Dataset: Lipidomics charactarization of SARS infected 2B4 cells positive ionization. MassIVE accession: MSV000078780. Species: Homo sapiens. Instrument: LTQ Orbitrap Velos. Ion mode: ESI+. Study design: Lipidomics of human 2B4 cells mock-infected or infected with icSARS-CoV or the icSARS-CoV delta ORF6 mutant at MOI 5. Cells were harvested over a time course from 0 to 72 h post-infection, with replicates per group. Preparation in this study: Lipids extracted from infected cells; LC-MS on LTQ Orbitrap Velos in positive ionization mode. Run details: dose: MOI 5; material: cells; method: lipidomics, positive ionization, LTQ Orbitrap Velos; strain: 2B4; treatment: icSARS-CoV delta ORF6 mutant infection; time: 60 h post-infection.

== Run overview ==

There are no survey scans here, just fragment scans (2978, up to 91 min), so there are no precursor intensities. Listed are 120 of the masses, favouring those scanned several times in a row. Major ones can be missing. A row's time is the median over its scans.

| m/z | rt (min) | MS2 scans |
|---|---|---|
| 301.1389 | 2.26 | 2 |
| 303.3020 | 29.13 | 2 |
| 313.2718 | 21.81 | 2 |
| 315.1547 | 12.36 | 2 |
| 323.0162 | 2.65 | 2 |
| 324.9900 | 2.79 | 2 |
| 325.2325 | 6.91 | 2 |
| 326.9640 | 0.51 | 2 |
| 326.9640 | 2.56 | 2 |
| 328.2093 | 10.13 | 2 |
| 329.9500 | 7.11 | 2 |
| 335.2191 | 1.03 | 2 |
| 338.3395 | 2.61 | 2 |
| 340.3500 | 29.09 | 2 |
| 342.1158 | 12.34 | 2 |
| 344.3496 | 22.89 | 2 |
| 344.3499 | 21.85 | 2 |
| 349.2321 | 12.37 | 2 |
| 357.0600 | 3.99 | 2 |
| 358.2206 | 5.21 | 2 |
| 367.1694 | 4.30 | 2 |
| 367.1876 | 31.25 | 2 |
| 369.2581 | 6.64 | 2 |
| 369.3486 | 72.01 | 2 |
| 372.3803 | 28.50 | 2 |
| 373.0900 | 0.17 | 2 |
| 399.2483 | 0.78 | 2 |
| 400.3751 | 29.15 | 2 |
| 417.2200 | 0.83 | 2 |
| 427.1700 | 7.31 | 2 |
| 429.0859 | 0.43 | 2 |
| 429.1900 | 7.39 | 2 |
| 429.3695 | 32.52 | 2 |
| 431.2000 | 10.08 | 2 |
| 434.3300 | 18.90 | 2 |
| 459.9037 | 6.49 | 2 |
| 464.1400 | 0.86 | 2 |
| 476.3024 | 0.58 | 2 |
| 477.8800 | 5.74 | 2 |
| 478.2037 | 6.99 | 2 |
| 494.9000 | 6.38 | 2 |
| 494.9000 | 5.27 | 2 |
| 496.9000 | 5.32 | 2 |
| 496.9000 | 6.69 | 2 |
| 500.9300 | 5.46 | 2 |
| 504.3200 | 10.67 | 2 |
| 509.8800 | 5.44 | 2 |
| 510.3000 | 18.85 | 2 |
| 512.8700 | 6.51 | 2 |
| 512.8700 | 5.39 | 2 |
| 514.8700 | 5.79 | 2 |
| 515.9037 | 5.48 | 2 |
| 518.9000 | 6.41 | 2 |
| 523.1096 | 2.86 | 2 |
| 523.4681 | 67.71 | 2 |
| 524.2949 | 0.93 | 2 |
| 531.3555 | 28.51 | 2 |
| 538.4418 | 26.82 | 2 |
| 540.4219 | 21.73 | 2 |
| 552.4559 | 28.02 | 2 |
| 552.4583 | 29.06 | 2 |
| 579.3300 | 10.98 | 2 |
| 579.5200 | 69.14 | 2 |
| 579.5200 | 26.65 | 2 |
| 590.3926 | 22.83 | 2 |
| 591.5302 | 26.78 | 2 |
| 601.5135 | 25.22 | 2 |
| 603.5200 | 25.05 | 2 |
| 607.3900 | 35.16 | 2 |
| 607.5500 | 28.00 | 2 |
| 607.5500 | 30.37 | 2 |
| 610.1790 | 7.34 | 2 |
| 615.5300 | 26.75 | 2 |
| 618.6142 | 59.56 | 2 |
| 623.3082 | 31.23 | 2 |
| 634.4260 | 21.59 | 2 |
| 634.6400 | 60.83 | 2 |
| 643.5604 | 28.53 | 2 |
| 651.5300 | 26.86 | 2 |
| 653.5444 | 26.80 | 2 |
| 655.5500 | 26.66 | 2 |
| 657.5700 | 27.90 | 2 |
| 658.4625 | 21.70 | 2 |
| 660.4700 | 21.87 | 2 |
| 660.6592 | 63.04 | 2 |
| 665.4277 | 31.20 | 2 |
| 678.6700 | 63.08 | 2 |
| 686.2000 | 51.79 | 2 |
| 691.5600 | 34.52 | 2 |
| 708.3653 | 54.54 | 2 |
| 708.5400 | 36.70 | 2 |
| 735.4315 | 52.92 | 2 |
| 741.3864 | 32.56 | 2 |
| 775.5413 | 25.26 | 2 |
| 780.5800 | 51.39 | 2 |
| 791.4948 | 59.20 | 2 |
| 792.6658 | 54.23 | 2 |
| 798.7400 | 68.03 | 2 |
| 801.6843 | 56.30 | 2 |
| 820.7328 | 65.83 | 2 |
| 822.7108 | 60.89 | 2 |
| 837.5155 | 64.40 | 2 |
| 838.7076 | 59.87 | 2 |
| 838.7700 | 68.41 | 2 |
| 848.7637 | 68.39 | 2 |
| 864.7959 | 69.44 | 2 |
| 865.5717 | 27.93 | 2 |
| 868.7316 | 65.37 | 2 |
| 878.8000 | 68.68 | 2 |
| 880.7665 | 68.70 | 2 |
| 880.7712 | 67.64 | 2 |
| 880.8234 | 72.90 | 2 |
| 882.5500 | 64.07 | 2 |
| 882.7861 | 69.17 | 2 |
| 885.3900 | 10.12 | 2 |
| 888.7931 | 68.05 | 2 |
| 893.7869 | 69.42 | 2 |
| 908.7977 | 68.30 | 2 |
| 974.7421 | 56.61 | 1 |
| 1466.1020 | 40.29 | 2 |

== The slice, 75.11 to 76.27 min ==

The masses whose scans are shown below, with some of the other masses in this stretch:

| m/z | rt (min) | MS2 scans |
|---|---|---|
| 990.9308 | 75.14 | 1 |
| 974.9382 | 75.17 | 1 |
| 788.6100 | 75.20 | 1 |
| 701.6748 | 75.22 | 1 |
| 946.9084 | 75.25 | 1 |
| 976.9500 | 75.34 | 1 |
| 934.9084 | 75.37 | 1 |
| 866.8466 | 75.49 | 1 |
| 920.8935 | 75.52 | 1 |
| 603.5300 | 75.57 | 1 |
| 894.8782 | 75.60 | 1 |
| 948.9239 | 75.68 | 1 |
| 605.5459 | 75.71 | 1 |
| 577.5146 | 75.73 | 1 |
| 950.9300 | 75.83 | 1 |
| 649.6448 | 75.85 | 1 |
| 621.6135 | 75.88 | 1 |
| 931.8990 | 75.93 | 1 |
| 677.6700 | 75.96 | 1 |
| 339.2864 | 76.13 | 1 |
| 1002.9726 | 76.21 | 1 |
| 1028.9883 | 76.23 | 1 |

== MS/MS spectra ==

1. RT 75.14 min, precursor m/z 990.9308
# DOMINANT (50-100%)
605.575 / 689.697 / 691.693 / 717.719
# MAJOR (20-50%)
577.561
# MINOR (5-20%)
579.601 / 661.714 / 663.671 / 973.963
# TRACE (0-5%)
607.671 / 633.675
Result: Ion formula probably C63H124NO6+. This scan alone may not settle the call.

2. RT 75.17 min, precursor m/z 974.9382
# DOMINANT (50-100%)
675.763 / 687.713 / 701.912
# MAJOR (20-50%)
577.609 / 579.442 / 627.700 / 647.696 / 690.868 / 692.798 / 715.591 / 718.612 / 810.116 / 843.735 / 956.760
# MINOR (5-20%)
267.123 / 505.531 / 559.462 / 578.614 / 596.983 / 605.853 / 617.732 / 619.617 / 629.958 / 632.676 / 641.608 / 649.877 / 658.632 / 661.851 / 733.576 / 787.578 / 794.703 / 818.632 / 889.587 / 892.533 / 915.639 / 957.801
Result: Ion formula probably C63H124NO5+. This scan alone may not settle the call.

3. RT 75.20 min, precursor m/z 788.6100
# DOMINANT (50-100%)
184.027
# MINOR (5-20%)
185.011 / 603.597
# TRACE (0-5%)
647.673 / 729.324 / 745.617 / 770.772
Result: Ion formula probably C44H87NO8P+. Class: Glycerophospholipids.
Fragment ions:
  184.027 C8H9O3P+•

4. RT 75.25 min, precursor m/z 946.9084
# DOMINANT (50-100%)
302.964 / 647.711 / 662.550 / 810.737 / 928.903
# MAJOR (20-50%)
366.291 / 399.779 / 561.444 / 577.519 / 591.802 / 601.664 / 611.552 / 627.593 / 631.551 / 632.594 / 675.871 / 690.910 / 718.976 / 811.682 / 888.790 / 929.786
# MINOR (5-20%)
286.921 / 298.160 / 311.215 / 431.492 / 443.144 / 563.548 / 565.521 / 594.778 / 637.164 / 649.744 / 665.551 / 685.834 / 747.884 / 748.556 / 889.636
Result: Ion formula probably C61H120NO5+.

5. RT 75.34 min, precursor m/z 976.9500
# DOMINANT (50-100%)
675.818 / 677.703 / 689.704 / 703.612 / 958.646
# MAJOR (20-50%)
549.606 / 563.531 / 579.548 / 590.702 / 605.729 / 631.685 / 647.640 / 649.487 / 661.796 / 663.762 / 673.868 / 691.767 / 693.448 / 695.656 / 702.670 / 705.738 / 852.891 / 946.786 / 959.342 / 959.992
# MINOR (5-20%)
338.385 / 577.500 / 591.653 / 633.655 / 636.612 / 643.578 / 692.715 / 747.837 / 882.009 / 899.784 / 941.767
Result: Ion formula probably C63H124NO5+. What was isolated is the M+2 isotope of that ion.

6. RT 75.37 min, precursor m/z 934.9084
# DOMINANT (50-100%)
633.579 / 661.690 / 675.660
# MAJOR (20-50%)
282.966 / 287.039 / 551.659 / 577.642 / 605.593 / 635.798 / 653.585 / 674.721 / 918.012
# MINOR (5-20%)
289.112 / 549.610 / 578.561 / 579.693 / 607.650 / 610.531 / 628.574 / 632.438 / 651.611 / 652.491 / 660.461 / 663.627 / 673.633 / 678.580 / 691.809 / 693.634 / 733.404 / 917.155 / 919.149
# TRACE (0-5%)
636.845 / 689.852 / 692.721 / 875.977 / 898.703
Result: Ion formula probably C60H120NO5+. This scan alone may not settle the call.

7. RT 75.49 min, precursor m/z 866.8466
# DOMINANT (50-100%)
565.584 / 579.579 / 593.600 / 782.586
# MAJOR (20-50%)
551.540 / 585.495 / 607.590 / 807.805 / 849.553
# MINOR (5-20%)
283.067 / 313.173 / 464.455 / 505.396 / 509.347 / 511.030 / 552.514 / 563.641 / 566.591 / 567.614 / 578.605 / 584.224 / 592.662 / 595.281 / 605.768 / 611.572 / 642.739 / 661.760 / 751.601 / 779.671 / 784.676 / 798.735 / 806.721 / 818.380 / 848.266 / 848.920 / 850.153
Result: Ion formula probably C55H112NO5+. This scan alone may not settle the call.

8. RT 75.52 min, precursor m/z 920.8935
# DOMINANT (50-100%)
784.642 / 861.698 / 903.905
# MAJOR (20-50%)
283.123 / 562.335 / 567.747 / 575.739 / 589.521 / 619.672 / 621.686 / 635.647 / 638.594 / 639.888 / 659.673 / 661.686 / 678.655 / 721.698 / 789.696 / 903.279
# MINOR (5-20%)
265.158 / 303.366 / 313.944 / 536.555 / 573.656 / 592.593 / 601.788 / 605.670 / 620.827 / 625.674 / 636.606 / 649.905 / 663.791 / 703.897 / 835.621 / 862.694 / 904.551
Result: Ion formula probably C59H118NO5+. This scan alone may not settle the call.

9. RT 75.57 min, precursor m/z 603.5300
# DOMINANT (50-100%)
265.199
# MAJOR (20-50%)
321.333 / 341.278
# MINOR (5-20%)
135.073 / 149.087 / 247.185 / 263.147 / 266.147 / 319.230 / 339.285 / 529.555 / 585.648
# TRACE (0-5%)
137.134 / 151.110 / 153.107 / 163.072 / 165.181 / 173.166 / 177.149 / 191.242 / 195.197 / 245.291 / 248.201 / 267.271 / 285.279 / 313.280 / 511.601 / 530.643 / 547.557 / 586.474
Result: Ion formula probably C39H71O4+. Some main peaks are unassigned, so the spectrum may be mixed.

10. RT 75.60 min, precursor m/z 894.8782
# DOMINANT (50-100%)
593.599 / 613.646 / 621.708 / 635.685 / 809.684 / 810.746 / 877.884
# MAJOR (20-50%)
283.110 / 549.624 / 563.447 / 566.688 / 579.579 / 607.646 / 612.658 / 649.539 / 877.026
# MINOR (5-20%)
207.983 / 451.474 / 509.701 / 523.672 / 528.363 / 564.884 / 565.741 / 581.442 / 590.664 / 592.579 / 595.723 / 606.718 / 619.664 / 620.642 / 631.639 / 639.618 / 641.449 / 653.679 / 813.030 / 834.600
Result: Ion formula probably C57H116NO5+. This scan alone may not settle the call.

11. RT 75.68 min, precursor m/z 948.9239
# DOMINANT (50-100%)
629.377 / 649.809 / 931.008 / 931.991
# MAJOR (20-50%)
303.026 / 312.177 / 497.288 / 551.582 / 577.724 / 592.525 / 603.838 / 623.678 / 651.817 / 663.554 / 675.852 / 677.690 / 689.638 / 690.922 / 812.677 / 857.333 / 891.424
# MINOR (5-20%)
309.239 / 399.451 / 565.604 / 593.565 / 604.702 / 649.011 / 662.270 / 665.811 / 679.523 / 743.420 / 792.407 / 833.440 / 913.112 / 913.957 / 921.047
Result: Ion formula probably C61H122NO5+. This scan alone may not settle the call.

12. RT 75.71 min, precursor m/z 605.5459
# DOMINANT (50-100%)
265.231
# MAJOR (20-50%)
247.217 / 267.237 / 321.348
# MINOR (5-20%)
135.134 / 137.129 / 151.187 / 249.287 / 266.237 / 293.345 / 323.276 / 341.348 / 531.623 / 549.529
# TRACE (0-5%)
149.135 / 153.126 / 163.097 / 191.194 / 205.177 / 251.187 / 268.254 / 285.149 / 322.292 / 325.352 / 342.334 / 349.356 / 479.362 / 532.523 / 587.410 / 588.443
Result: Ion formula probably C39H73O4+.

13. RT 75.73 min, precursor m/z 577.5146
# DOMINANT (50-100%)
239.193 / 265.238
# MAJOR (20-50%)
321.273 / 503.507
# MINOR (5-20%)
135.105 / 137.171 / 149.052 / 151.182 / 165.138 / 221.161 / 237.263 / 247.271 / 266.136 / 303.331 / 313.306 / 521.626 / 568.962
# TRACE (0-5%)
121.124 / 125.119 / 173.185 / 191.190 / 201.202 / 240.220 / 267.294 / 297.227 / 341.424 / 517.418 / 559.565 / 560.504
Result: Ion formula probably C37H69O4+. This scan alone may not settle the call.

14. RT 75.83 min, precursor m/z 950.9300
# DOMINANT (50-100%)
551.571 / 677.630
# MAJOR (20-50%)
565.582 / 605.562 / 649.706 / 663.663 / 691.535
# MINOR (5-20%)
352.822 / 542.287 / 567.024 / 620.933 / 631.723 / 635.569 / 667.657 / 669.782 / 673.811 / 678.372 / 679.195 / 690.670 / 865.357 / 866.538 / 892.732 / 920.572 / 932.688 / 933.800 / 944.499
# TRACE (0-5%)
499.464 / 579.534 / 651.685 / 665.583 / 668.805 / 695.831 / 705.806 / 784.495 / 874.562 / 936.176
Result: Ion formula probably C61H122NO5+. What was isolated is the M+2 isotope of that ion.

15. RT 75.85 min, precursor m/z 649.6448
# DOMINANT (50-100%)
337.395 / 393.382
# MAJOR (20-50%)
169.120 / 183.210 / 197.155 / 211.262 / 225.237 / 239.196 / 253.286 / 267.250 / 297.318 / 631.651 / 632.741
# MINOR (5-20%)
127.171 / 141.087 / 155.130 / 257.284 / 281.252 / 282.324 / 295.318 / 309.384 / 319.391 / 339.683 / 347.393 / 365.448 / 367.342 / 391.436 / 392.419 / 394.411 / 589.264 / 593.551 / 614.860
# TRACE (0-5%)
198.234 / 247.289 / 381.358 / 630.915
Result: Ion formula probably C43H85O3+. This scan alone may not settle the call. Some main peaks are unassigned, so the spectrum may be mixed.

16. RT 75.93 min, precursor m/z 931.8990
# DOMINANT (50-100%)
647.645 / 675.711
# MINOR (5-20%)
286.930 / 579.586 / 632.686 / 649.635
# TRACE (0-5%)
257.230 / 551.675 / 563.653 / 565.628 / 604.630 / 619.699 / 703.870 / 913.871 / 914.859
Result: Ion formula probably C61H119O5+. This scan alone may not settle the call. Some main peaks are unassigned, so the spectrum may be mixed.

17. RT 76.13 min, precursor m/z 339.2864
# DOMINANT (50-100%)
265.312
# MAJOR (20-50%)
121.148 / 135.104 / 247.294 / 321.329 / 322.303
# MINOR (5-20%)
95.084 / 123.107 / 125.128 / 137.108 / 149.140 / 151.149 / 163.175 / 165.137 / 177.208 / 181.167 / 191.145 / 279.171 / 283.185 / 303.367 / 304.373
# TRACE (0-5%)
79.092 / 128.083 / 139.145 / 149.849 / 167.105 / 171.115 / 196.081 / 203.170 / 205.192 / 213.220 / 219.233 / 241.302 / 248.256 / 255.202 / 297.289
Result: The ion is C21H39O3+. This scan alone may not settle the call. Some main peaks are unassigned, so the spectrum may be mixed.

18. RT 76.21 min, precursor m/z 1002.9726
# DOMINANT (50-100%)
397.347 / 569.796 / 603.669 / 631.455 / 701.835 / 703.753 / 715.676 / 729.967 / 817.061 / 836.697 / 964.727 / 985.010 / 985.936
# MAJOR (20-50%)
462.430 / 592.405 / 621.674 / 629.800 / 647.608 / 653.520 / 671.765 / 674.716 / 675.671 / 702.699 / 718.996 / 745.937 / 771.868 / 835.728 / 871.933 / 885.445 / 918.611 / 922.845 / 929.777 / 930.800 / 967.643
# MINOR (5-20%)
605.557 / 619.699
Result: Ion formula probably C65H128NO5+. This scan alone may not settle the call.

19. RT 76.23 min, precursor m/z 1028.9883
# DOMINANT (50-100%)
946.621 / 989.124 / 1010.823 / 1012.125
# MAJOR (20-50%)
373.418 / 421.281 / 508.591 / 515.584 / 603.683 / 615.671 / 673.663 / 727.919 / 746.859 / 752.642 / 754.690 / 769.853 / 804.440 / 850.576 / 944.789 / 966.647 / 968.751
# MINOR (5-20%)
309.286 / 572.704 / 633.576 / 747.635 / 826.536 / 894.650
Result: Ion formula probably C67H130NO5+. This scan alone may not settle the call. Some main peaks are unassigned, so the spectrum may be mixed.

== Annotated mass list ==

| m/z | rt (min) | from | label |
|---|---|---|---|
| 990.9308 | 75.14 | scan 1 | tentatively C63H124NO6+ |
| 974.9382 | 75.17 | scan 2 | tentatively C63H124NO5+ |
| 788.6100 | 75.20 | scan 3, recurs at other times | tentatively C44H87NO8P+ (perhaps background, or a peak's tail) |
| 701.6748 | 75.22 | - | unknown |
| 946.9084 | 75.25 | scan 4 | tentatively C61H120NO5+ |
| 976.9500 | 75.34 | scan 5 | perhaps an isotope peak of C63H124NO5+ |
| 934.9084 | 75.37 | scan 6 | tentatively C60H120NO5+ |
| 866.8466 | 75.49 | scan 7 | tentatively C55H112NO5+ |
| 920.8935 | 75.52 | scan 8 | tentatively C59H118NO5+ |
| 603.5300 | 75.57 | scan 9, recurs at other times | tentatively C39H71O4+ (the spectrum may be mixed) (perhaps background, or a peak's tail) |
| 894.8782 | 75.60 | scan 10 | tentatively C57H116NO5+ |
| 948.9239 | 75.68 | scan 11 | tentatively C61H122NO5+ |
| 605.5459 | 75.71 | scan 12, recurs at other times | tentatively C39H73O4+ (perhaps background, or a peak's tail) |
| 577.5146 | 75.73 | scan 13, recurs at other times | tentatively C37H69O4+ (perhaps background, or a peak's tail) |
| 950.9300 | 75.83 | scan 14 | perhaps an isotope peak of C61H122NO5+ |
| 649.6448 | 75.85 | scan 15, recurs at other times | tentatively C43H85O3+ (the spectrum may be mixed) (perhaps background, or a peak's tail) |
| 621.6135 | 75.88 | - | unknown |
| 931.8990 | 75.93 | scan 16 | tentatively C61H119O5+ (the spectrum may be mixed) |
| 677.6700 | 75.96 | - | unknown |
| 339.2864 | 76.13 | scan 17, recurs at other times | probably C21H39O3+ (the spectrum may be mixed) (perhaps background, or a peak's tail) |
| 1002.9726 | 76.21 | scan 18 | tentatively C65H128NO5+ |
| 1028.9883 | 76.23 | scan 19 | tentatively C67H130NO5+ (the spectrum may be mixed) |